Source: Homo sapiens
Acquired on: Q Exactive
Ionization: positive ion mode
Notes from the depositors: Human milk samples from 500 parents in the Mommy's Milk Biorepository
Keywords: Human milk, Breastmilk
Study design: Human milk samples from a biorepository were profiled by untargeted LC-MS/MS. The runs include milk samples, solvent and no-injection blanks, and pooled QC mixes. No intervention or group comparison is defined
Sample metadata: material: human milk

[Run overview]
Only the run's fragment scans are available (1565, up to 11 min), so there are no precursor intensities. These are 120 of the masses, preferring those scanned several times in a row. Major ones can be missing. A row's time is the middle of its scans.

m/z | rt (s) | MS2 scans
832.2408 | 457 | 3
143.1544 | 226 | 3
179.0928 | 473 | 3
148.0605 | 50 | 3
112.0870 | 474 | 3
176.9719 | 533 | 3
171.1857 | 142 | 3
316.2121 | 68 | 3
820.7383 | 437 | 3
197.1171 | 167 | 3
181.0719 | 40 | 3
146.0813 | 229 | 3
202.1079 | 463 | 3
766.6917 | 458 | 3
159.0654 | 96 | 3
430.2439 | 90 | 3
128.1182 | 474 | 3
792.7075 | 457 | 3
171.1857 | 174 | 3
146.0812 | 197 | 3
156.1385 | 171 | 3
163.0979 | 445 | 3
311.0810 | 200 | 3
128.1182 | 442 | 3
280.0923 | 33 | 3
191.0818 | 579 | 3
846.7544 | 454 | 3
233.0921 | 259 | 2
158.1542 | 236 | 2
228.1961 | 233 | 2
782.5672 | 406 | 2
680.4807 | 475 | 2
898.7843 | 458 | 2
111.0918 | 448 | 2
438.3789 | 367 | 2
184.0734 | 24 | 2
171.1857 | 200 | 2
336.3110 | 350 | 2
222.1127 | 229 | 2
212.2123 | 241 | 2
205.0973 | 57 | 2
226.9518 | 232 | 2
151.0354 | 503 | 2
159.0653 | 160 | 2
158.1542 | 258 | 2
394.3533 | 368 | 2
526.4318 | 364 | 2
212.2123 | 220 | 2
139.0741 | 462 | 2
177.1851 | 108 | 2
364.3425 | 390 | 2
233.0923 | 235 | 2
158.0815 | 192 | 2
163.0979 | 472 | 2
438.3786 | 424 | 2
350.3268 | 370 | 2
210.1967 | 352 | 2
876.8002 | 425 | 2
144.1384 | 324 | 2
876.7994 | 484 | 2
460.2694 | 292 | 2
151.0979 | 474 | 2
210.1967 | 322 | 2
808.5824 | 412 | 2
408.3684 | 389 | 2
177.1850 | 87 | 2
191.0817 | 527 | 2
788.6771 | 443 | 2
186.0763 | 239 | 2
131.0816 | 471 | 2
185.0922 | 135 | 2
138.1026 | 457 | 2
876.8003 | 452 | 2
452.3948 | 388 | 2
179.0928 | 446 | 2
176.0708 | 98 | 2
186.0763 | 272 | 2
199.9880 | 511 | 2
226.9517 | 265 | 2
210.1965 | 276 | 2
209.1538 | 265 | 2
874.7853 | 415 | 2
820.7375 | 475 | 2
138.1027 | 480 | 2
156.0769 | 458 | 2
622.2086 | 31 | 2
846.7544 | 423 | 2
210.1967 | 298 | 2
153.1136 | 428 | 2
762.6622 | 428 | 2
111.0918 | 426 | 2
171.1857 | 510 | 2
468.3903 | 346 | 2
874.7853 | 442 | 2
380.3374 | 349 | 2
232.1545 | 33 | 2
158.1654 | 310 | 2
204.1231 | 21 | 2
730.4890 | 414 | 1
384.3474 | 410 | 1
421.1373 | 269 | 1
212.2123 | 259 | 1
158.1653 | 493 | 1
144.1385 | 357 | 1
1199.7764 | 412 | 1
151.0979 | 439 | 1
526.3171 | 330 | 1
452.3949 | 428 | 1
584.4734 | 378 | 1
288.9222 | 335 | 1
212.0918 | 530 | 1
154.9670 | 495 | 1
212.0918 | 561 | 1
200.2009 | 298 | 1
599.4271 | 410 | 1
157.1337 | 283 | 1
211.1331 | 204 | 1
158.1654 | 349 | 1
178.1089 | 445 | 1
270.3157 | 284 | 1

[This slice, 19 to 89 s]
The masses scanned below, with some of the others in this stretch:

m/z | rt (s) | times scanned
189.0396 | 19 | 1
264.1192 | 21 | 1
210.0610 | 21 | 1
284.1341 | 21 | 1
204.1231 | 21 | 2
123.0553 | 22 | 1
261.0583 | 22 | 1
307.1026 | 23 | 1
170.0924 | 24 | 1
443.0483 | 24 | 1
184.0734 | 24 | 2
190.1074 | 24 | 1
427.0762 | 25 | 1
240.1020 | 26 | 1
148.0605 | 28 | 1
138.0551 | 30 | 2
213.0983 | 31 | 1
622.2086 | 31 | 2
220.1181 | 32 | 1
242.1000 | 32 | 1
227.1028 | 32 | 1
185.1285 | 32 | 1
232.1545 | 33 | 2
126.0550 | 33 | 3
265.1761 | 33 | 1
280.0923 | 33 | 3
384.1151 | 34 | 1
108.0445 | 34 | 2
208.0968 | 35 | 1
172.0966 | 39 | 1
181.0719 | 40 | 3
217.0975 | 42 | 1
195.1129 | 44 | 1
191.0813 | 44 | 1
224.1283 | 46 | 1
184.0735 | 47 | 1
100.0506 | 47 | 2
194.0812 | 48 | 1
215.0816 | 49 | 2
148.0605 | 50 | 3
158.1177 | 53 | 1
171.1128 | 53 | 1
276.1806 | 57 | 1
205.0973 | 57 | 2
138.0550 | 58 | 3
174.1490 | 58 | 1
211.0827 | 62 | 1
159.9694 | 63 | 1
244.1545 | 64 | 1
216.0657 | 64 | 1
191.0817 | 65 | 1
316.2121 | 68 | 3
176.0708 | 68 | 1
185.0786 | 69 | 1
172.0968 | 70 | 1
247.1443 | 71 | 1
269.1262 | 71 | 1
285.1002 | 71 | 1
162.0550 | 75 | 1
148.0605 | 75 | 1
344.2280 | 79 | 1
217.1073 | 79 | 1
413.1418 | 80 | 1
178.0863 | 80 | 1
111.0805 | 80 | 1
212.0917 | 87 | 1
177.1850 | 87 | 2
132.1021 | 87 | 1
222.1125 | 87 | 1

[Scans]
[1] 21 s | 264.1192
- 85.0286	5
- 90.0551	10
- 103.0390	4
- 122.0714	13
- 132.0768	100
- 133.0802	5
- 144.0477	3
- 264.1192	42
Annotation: The ion is C9H18N3O6+. Another ion of the same compound would help confirm this.
Peaks:
  85.0286: C4H5O2+ (loss of C5H13N3O4)
  90.0551: C3H8NO2+ (loss of C6H10N2O4)
  103.0390: C4H7O3+ (loss of C5H11N3O3)
  122.0714: C6H8N3+
  132.0768: C4H10N3O2+ (loss of C5H8O4)
  264.1192: precursor

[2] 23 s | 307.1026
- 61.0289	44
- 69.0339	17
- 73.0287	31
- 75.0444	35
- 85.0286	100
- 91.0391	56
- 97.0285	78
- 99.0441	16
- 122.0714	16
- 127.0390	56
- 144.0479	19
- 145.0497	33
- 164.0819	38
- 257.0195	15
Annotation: The ion is C12H19O9+.
Peaks:
  61.0289: C2H5O2+
  69.0339: C4H5O+
  73.0287: C3H5O2+
  75.0444: C3H7O2+
  85.0286: C4H5O2+
  91.0391: C3H7O3+
  97.0285: C5H5O2+
  99.0441: C5H7O2+
  127.0390: C6H7O3+ (loss of C6H12O6)
  145.0497: C6H9O4+ (loss of C6H10O5)

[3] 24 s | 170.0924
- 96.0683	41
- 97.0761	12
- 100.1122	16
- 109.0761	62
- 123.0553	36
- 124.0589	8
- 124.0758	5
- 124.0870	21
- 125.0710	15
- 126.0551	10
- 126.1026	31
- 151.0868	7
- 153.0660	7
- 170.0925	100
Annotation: The ion is C7H12N3O2+.
Peaks:
  97.0761: C5H9N2+ (loss of C2H3NO2)
  109.0761: C6H9N2+ (loss of CH3NO2)
  123.0553: C6H7N2O+ (loss of CH5NO)
  124.0870: C6H10N3+ (loss of CH2O2)
  125.0710: C6H9N2O+ (loss of CH3NO)
  126.0551: C6H8NO2+ (loss of CH4N2)
  126.1026: C6H12N3+ (loss of CO2)
  153.0660: C7H9N2O2+ (loss of NH3)
  170.0925: precursor

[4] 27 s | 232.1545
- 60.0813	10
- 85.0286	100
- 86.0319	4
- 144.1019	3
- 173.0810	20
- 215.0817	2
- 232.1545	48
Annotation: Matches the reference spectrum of CAR 4:0: C11H21NO4, ion [M+H]+. The spectrum gives chain length, not branching or attachment site.
Peaks:
  60.0813: C3H10N+ (loss of C8H12O4)
  85.0286: C4H5O2+ (loss of C7H17NO2)
  144.1019: C7H14NO2+ (loss of C4H8O2)
  173.0810: C8H13O4+ (loss of C3H9N)
  232.1545: precursor

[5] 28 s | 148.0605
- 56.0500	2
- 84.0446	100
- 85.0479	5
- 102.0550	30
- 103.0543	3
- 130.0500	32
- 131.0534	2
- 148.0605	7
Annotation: glutamic acid, C5H9NO4, [M+H]+, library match (level 2). SMILES NC(CCC(=O)O)C(=O)O.
Peaks:
  56.0500: C3H6N+ (loss of C2H4O4)
  84.0446: C4H6NO+ (loss of CH2O2 + H2O)
  102.0550: C4H8NO2+ (loss of CH2O2)
  130.0500: C5H8NO3+ (loss of H2O)
  148.0605: precursor

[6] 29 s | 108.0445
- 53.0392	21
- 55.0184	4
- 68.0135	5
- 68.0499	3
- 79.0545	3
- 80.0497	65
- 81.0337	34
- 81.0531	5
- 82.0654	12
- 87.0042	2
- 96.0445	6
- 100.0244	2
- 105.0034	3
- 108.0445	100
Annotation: The ion is C6H6NO+.
Peaks:
  53.0392: C4H5+ (loss of C2HNO)
  55.0184: C3H3O+ (loss of C3H3N)
  68.0135: C3H2NO+ (loss of C3H4)
  80.0497: C5H6N+ (loss of CO)
  81.0337: C5H5O+ (loss of HCN)
  108.0445: precursor
Ranked candidates:
  0.09 3-amino-4-hydroxycyclohexa-2,5-dien-1-one, NC1=CC(=O)C=CC1O as [M+H-H2O]+
  0.05 Pyridine-3-carbaldehyde, O=Cc1cccnc1 as [M+H]+
  0.86 something else

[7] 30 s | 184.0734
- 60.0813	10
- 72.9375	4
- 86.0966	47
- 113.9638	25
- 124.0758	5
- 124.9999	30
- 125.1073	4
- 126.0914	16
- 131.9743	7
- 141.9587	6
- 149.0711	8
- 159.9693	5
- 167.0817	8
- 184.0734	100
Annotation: The ion is C5H15NO4P+.
Peaks:
  60.0813: C3H10N+ (loss of C2H5O4P)
  86.0966: C5H12N+ (loss of H3PO4)
  124.9999: C2H6O4P+ (loss of C3H9N)
  184.0734: precursor

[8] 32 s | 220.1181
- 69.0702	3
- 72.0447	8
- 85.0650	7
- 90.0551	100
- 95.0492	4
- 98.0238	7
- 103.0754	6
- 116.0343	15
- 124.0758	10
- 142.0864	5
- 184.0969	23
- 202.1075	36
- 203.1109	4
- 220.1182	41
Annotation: pantothenic acid, C9H17NO5, [M+H]+, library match (level 2). SMILES CC(C)(CO)C(O)C(=O)NCCC(=O)O A positional isomer or stereoisomer could give the same spectrum.
Peaks:
  69.0702: C5H9+ (loss of C4H9NO5)
  72.0447: C3H6NO+ (loss of C6H12O4)
  85.0650: C5H9O+ (loss of C4H9NO4)
  90.0551: C3H8NO2+ (loss of C6H10O3)
  95.0492: C6H7O+
  98.0238: C4H4NO2+
  103.0754: C5H11O2+ from *C(O)C(C)(C)CO
  116.0343: C4H6NO3+ from *C(=O)NCCC(=O)O
  124.0758: C7H10NO+
  142.0864: C7H12NO2+ (loss of C2H6O3)
  184.0969: C9H14NO3+ (loss of 2 H2O)
  202.1075: C9H16NO4+ (loss of H2O)
  220.1182: precursor

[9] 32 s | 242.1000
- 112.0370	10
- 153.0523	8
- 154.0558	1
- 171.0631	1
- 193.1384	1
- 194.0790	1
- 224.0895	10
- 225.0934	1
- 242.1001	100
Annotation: Appears at about the same time as scan 8, and together they fit one molecule, C9H17NO5, as [M+H]+ there and [M+Na]+ here. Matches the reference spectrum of pantothenic acid. Formula C9H17NO5, ion [M+Na]+, structure CC(C)(CO)C(O)C(=O)NCCC(=O)O.
Peaks:
  112.0370: C3H7NNaO2+ (loss of C6H10O3)
  153.0523: C6H10NaO3+ (loss of C3H7NO2)
  171.0631: C6H12NaO4+ (loss of C3H5NO)
  194.0790: C8H13NNaO3+ (loss of CH4O2)
  224.0895: C9H15NNaO4+ (loss of H2O)
  242.1001: precursor

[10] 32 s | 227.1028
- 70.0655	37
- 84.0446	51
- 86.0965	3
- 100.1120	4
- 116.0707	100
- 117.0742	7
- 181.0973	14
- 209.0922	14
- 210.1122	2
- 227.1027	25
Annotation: Putatively PyroGlu-Pro (C10H14N2O4, [M+H]+): O=C1CCC(C(=O)N2CCCC2C(=O)O)N1 Isomers are not excluded.
Peaks:
  70.0655: C4H8N+ pyrrolinium (proline/pyrrolidine immonium)
  84.0446: C4H6NO+ from *C1CCC(=O)N1
  86.0965: C5H12N+ (loss of C5H3NO4)
  116.0707: C5H10NO2+ (loss of C5H5NO2)
  181.0973: C9H13N2O2+ (loss of CH2O2)
  209.0922: C10H13N2O3+ (loss of H2O)
  227.1027: precursor

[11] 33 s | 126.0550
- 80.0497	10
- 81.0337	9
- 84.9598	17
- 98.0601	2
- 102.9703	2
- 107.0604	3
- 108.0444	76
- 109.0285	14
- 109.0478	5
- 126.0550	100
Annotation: The ion is C6H8NO2+.
Peaks:
  80.0497: C5H6N+ (loss of CH2O2)
  81.0337: C5H5O+ (loss of CH3NO)
  108.0444: C6H6NO+ (loss of H2O)
  109.0285: C6H5O2+ (loss of NH3)
  126.0550: precursor

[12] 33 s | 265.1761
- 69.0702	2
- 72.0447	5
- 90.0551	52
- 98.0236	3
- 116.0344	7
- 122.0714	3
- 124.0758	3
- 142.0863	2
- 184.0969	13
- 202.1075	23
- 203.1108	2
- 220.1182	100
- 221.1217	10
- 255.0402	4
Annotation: The ion is C11H25N2O5+.
Peaks:
  72.0447: C3H6NO+ (loss of C8H19NO4)
  90.0551: C3H8NO2+ (loss of C8H17NO3)
  116.0344: C4H6NO3+
  184.0969: C9H14NO3+
  202.1075: C9H16NO4+
  220.1182: C9H18NO5+ (loss of C2H7N)

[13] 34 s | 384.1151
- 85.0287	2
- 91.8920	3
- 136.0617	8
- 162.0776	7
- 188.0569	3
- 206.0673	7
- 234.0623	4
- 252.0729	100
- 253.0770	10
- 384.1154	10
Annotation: Neutral formula C14H17N5O8 ([M+H]+); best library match S-N6-succinyladenosine, SMILES O=C(O)CC(Nc1ncnc2c1ncn2C1OC(CO)C(O)C1O)C(=O)O.
Peaks:
  85.0287: C4H5O2+
  136.0617: C5H6N5+ protonated adenine
  162.0776: C7H8N5+
  188.0569: C8H6N5O+ (loss of C6H12O7)
  206.0673: C8H8N5O2+ (loss of C6H10O6)
  234.0623: C9H8N5O3+ (loss of C5H10O5)
  252.0729: C9H10N5O4+ from *n1cnc2c(NC(CC(=O)O)C(=O)O)ncnc21
  384.1154: precursor

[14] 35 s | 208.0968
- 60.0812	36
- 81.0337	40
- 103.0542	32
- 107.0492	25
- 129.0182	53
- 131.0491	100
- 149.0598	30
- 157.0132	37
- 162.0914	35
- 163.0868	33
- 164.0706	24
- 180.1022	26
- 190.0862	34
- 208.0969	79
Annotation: The ion is C11H14NO3+.
Peaks:
  60.0812: C3H10N+ (loss of C8H4O3)
  81.0337: C5H5O+ (loss of C6H9NO2)
  103.0542: C8H7+ (loss of C3H7NO3)
  107.0492: C7H7O+ (loss of C4H7NO2)
  131.0491: C9H7O+ (loss of C2H7NO2)
  149.0598: C9H9O2+ (loss of C2H5NO)
  162.0914: C10H12NO+ (loss of CH2O2)
  164.0706: C9H10NO2+ (loss of C2H4O)
  180.1022: C10H14NO2+ (loss of CO)
  190.0862: C11H12NO2+ (loss of H2O)
  208.0969: precursor

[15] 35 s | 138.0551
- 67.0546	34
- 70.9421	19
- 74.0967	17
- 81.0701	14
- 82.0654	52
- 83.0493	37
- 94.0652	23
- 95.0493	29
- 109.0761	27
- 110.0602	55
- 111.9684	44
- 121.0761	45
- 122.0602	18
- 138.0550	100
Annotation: The ion is C7H8NO2+.
Peaks:
  67.0546: C5H7+ (loss of C2HNO2)
  82.0654: C5H8N+ (loss of C2O2)
  83.0493: C5H7O+ (loss of C2HNO)
  94.0652: C6H8N+ (loss of CO2)
  95.0493: C6H7O+ (loss of HNCO)
  110.0602: C6H8NO+ (loss of CO)
  138.0550: precursor

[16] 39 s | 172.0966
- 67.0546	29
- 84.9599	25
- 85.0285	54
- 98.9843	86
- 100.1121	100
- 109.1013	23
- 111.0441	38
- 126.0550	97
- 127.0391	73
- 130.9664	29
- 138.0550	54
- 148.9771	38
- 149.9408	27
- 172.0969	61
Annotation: The ion is C8H14NO3+.
Peaks:
  67.0546: C5H7+ (loss of C3H7NO3)
  85.0285: C4H5O2+ (loss of C4H9NO)
  100.1121: C6H14N+ (loss of C2O3)
  111.0441: C6H7O2+ (loss of C2H7NO)
  126.0550: C6H8NO2+ (loss of C2H6O)
  127.0391: C6H7O3+ (loss of C2H7N)
  138.0550: C7H8NO2+
  172.0969: precursor

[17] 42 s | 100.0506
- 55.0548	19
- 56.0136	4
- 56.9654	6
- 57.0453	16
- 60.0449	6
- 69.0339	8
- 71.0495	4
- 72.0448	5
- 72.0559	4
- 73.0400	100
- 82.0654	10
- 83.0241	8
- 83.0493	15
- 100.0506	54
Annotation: Ion C3H6N3O+, likely [M+H]+ of C3H5N3O; structure open.
Peaks:
  57.0453: C2H5N2+ (loss of HNCO)
  60.0449: C2H6NO+ (loss of CN2)
  73.0400: C2H5N2O+ (loss of HCN)
  83.0241: C3H3N2O+ (loss of NH3)
  100.0506: precursor
Ranked candidates for C3H5N3O [M+H]+:
  0.13 cyanomethylurea, N#CCNC(N)=O
  0.07 5-amino-1H-imidazol-4-ol, Nc1[nH]cnc1O
  0.06 N=C1OC(=N)C1N (in silico)
  0.05 4-amino-1,3-dihydroimidazol-2-one, Nc1c[nH]c(=O)[nH]1
  0.05 2,5-dihydro-1H-1,3,5-triazin-6-one, O=C1NC=NCN1
  0.64 something else

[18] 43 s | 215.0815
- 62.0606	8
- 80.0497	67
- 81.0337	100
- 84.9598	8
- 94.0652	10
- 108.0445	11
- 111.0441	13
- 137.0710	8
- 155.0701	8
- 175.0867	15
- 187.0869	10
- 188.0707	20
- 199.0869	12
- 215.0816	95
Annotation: The ion is C12H11N2O2+.
Peaks:
  80.0497: C5H6N+ (loss of C7H5NO2)
  81.0337: C5H5O+ (loss of C7H6N2O)
  94.0652: C6H8N+ (loss of C6H3NO2)
  108.0445: C6H6NO+ (loss of C6H5NO)
  111.0441: C6H7O2+ (loss of C6H4N2)
  187.0869: C11H11N2O+ (loss of CO)
  188.0707: C11H10NO2+ (loss of HCN)
  215.0816: precursor

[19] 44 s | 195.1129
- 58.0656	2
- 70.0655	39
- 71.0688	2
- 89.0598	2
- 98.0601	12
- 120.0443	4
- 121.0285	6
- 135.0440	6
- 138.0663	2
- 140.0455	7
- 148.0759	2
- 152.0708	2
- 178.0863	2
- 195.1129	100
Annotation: The ion is C10H15N2O2+.
Peaks:
  58.0656: C3H8N+ (loss of C7H7NO2)
  70.0655: C4H8N+ (loss of C6H7NO2)
  98.0601: C5H8NO+ (loss of C5H7NO)
  120.0443: C7H6NO+ (loss of C3H9NO)
  121.0285: C7H5O2+ (loss of C3H10N2)
  135.0440: C8H7O2+ (loss of C2H8N2)
  152.0708: C8H10NO2+ (loss of C2H5N)
  178.0863: C10H12NO2+ (loss of NH3)
  195.1129: precursor

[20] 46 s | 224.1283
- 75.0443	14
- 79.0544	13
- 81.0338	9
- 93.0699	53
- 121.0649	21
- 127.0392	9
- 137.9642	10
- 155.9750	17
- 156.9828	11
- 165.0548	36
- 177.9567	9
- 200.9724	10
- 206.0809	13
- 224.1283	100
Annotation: The ion is C12H18NO3+.
Peaks:
  75.0443: C3H7O2+ (loss of C9H11NO)
  79.0544: C6H7+ (loss of C6H11NO3)
  81.0338: C5H5O+ (loss of C7H13NO2)
  93.0699: C7H9+ (loss of C5H9NO3)
  121.0649: C8H9O+ (loss of C4H9NO2)
  127.0392: C6H7O3+ (loss of C6H11N)
  165.0548: C9H9O3+ (loss of C3H9N)
  224.1283: precursor

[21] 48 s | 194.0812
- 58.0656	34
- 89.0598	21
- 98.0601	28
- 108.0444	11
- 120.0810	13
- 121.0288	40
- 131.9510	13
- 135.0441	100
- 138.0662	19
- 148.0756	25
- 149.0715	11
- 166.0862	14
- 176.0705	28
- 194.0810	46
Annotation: Ion C10H12NO3+, likely [M+H]+ of C10H11NO3; structure open.
Peaks:
  58.0656: C3H8N+ (loss of C7H4O3)
  89.0598: C4H9O2+ (loss of C6H3NO)
  98.0601: C5H8NO+ (loss of C5H4O2)
  108.0444: C6H6NO+ (loss of C4H6O2)
  120.0810: C8H10N+ (loss of C2H2O3)
  121.0288: C7H5O2+ (loss of C3H7NO)
  135.0441: C8H7O2+ (loss of C2H5NO)
  148.0756: C9H10NO+ (loss of CH2O2)
  166.0862: C9H12NO2+ (loss of CO)
  176.0705: C10H10NO2+ (loss of H2O)
  194.0810: precursor
Ranked candidates for C10H11NO3 [M+H]+:
  0.13 2-(2-oxoethylamino)-2-phenylacetic acid, O=CCNC(C(=O)O)c1ccccc1
  0.03 N-[(E)-2-(2,5-dihydroxyphenyl)ethenyl]-N-methylformamide, CN(C=O)C=Cc1cc(O)ccc1O
  0.84 something else

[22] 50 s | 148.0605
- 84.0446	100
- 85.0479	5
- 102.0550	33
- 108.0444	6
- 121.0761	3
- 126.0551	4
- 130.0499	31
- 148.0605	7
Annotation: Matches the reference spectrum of glutamic acid. Formula C5H9NO4, ion [M+H]+, structure NC(CCC(=O)O)C(=O)O.
Peaks:
  84.0446: C4H6NO+ (loss of CH2O2 + H2O)
  102.0550: C4H8NO2+ (loss of CH2O2)
  130.0499: C5H8NO3+ (loss of H2O)
  148.0605: precursor

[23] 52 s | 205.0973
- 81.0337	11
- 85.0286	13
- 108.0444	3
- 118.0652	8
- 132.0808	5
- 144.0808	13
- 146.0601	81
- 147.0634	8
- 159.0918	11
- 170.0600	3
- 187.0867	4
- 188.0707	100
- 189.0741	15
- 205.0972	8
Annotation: [M+H]+, C11H12N2O2, NC(Cc1c[nH]c2ccccc12)C(=O)O, Tryptophan [level 2] Ambiguous: O=C(O)CNCc1c[nH]c2ccccc12 fits too.
Peaks:
  118.0652: C8H8N+ (loss of C3H5NO2)
  132.0808: C9H10N+ (loss of C2H3NO2)
  144.0808: C10H10N+ (loss of CH3NO2)
  146.0601: C9H8NO+ (loss of C2H5NO)
  159.0918: C10H11N2+ (loss of CH2O2)
  170.0600: C11H8NO+ (loss of H2O + NH3)
  188.0707: C11H10NO2+ (loss of NH3)
  205.0972: precursor

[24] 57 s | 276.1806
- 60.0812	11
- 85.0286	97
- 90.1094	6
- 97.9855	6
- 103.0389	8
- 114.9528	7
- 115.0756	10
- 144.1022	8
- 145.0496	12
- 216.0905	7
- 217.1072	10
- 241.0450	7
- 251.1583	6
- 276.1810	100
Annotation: CAR 6:0;O, C13H25NO5, [M+H]+; acylcarnitine by its class-specific fragments.
Peaks:
  60.0812: C3H10N+
  85.0286: C4H5O2+ (loss of C9H21NO3)
  103.0389: C4H7O3+ (loss of C9H19NO2)
  115.0756: C6H11O2+ (loss of C7H15NO3)
  144.1022: C7H14NO2+ (loss of C6H12O3)
  145.0496: C6H9O4+ (loss of C7H17NO)
  217.1072: C10H17O5+ (loss of C3H9N)
  276.1810: precursor

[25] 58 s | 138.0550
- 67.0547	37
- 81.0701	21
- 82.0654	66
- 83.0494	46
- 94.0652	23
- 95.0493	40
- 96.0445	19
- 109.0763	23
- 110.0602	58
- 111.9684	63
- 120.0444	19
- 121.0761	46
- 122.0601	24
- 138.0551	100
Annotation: The ion is C7H8NO2+.
Peaks:
  67.0547: C5H7+ (loss of C2HNO2)
  82.0654: C5H8N+ (loss of C2O2)
  83.0494: C5H7O+ (loss of C2HNO)
  94.0652: C6H8N+ (loss of CO2)
  95.0493: C6H7O+ (loss of HNCO)
  96.0445: C5H6NO+ (loss of C2H2O)
  110.0602: C6H8NO+ (loss of CO)
  120.0444: C7H6NO+ (loss of H2O)
  138.0551: precursor

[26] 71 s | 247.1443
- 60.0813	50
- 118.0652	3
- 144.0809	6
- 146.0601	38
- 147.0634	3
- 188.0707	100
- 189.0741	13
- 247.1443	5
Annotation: Neutral formula C14H18N2O2 ([M+H]+); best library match Hypaphorine, SMILES C[N+](C)(C)C(Cc1c[nH]c2ccccc12)C(=O)[O-].
Peaks:
  60.0813: C3H10N+ protonated trimethylamine
  118.0652: C8H8N+ from *c1c[nH]c2ccccc12
  144.0809: C10H10N+ (loss of C4H9NO2)
  146.0601: C9H8NO+ (loss of C5H11NO)
  188.0707: C11H10NO2+ (loss of C3H9N)
  247.1443: precursor

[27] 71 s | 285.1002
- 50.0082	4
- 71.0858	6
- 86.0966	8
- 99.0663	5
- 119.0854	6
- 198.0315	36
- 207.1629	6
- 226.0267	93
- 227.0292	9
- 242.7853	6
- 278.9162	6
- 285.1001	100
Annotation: Elutes with scan 26, and the two masses fit one molecule, C14H18N2O2, as [M+H]+ there and [M+K]+ here. The ion is then C14H18KN2O2+.
Peaks:
  71.0858: C5H11+
  86.0966: C5H12N+ (loss of C9H6KNO2)
  119.0854: C9H11+ (loss of C5H7KN2O2)
  198.0315: C10H9KNO+ (loss of C4H9NO)
  226.0267: C11H9KNO2+ (loss of C3H9N)
  285.1001: precursor

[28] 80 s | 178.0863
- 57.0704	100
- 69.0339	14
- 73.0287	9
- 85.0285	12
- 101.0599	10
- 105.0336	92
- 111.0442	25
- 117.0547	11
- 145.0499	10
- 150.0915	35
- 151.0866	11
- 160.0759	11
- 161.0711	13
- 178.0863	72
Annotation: Ion C10H12NO2+, likely [M+H]+ of C10H11NO2; structure open.
Peaks:
  57.0704: C4H9+ (loss of C6H3NO2)
  69.0339: C4H5O+ (loss of C6H7NO)
  73.0287: C3H5O2+ (loss of C7H7N)
  85.0285: C4H5O2+ (loss of C6H7N)
  101.0599: C5H9O2+ (loss of C5H3N)
  105.0336: C7H5O+ (loss of C3H7NO)
  111.0442: C6H7O2+ (loss of C4H5N)
  150.0915: C9H12NO+ (loss of CO)
  160.0759: C10H10NO+ (loss of H2O)
  178.0863: precursor

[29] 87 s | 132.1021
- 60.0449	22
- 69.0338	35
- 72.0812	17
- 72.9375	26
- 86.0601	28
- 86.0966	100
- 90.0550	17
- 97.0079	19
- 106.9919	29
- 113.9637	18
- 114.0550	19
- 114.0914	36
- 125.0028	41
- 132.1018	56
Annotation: Ion C6H14NO2+, likely [M+H]+ of C6H13NO2; structure open.
Peaks:
  60.0449: C2H6NO+ (loss of C4H8O)
  69.0338: C4H5O+
  72.0812: C4H10N+ (loss of C2H4O2)
  86.0601: C4H8NO+ (loss of C2H6O)
  86.0966: C5H12N+ (loss of CH2O2)
  90.0550: C3H8NO2+ (loss of C3H6)
  114.0914: C6H12NO+ (loss of H2O)
  132.1018: precursor

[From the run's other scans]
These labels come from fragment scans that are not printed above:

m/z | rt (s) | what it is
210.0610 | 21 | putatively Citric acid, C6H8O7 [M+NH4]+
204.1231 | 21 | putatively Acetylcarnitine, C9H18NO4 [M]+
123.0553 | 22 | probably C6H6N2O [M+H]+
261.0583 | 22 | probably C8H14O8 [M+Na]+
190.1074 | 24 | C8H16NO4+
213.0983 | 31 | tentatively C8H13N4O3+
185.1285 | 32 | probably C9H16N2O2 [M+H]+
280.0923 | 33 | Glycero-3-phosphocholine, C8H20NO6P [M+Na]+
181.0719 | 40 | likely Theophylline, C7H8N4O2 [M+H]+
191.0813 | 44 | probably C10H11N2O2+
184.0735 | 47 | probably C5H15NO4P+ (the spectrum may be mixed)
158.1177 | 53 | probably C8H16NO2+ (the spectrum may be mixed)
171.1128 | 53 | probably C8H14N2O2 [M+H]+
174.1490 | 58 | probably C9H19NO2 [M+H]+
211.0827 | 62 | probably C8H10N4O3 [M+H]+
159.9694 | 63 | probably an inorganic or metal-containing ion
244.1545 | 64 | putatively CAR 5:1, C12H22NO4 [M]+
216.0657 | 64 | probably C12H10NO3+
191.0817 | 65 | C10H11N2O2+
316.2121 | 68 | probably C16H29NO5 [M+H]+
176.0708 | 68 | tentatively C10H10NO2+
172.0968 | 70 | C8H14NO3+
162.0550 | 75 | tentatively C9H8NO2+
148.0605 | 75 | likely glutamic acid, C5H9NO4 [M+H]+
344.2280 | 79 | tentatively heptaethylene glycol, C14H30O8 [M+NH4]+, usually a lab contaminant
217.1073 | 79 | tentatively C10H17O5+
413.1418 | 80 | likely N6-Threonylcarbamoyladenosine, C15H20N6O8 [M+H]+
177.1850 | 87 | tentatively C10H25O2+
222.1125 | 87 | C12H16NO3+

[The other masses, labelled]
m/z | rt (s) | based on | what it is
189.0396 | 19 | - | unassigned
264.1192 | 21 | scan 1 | probably C9H18N3O6+
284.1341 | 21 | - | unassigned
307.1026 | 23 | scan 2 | C12H19O9+
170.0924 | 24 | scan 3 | C7H12N3O2+
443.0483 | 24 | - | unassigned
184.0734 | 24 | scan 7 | C5H15NO4P+
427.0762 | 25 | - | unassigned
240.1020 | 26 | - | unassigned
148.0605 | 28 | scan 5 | putatively glutamic acid, C5H9NO4 [M+H]+
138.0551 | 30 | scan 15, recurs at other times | C7H8NO2+ (perhaps background, or a peak's tail)
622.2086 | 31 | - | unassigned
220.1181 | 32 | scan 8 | putatively pantothenic acid, C9H17NO5 [M+H]+
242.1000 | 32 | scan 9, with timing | probably [M+Na]+ of the molecule that gives 220.1181 (putatively pantothenic acid)
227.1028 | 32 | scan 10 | putatively PyroGlu-Pro, C10H14N2O4 [M+H]+
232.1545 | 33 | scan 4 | putatively CAR 4:0, C11H21NO4 [M+H]+
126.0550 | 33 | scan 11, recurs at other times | C6H8NO2+ (perhaps background, or a peak's tail)
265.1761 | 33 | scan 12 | C11H25N2O5+
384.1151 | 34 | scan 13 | putatively S-N6-succinyladenosine, C14H17N5O8 [M+H]+
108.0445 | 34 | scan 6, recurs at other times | C6H6NO+ (perhaps background, or a peak's tail)
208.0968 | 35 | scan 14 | C11H14NO3+
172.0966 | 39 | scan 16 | C8H14NO3+
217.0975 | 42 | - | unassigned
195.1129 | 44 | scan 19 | C10H15N2O2+
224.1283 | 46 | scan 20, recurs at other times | C12H18NO3+ (perhaps background, or a peak's tail)
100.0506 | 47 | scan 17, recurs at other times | probably C3H5N3O [M+H]+ (perhaps background, or a peak's tail)
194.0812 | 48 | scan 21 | probably C10H11NO3 [M+H]+
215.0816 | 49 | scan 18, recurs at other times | C12H11N2O2+ (perhaps background, or a peak's tail)
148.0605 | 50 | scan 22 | putatively glutamic acid, C5H9NO4 [M+H]+
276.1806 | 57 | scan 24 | CAR 6:0;O, C13H25NO5 [M+H]+
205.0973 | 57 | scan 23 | putatively Tryptophan or an isomer, C11H12N2O2 [M+H]+
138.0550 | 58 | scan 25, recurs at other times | C7H8NO2+ (perhaps background, or a peak's tail)
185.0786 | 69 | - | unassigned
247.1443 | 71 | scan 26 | putatively Hypaphorine, C14H18N2O2 [M+H]+
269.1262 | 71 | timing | probably [M+Na]+ of the molecule that gives 247.1443 (putatively Hypaphorine)
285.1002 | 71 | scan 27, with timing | probably [M+K]+ of the molecule that gives 247.1443 (putatively Hypaphorine)
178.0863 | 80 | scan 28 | probably C10H11NO2 [M+H]+
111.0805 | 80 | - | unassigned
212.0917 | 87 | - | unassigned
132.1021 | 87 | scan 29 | probably C6H13NO2 [M+H]+

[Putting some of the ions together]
- At 32 s, 2 masses probably come from one molecule, putatively pantothenic acid (C9H17NO5): 220.1181 [M+H]+ and 242.1000 [M+Na]+.
- At 71 s, 3 masses probably come from one molecule, putatively Hypaphorine (C14H18N2O2): 247.1443 [M+H]+, 269.1262 [M+Na]+ and 285.1002 [M+K]+.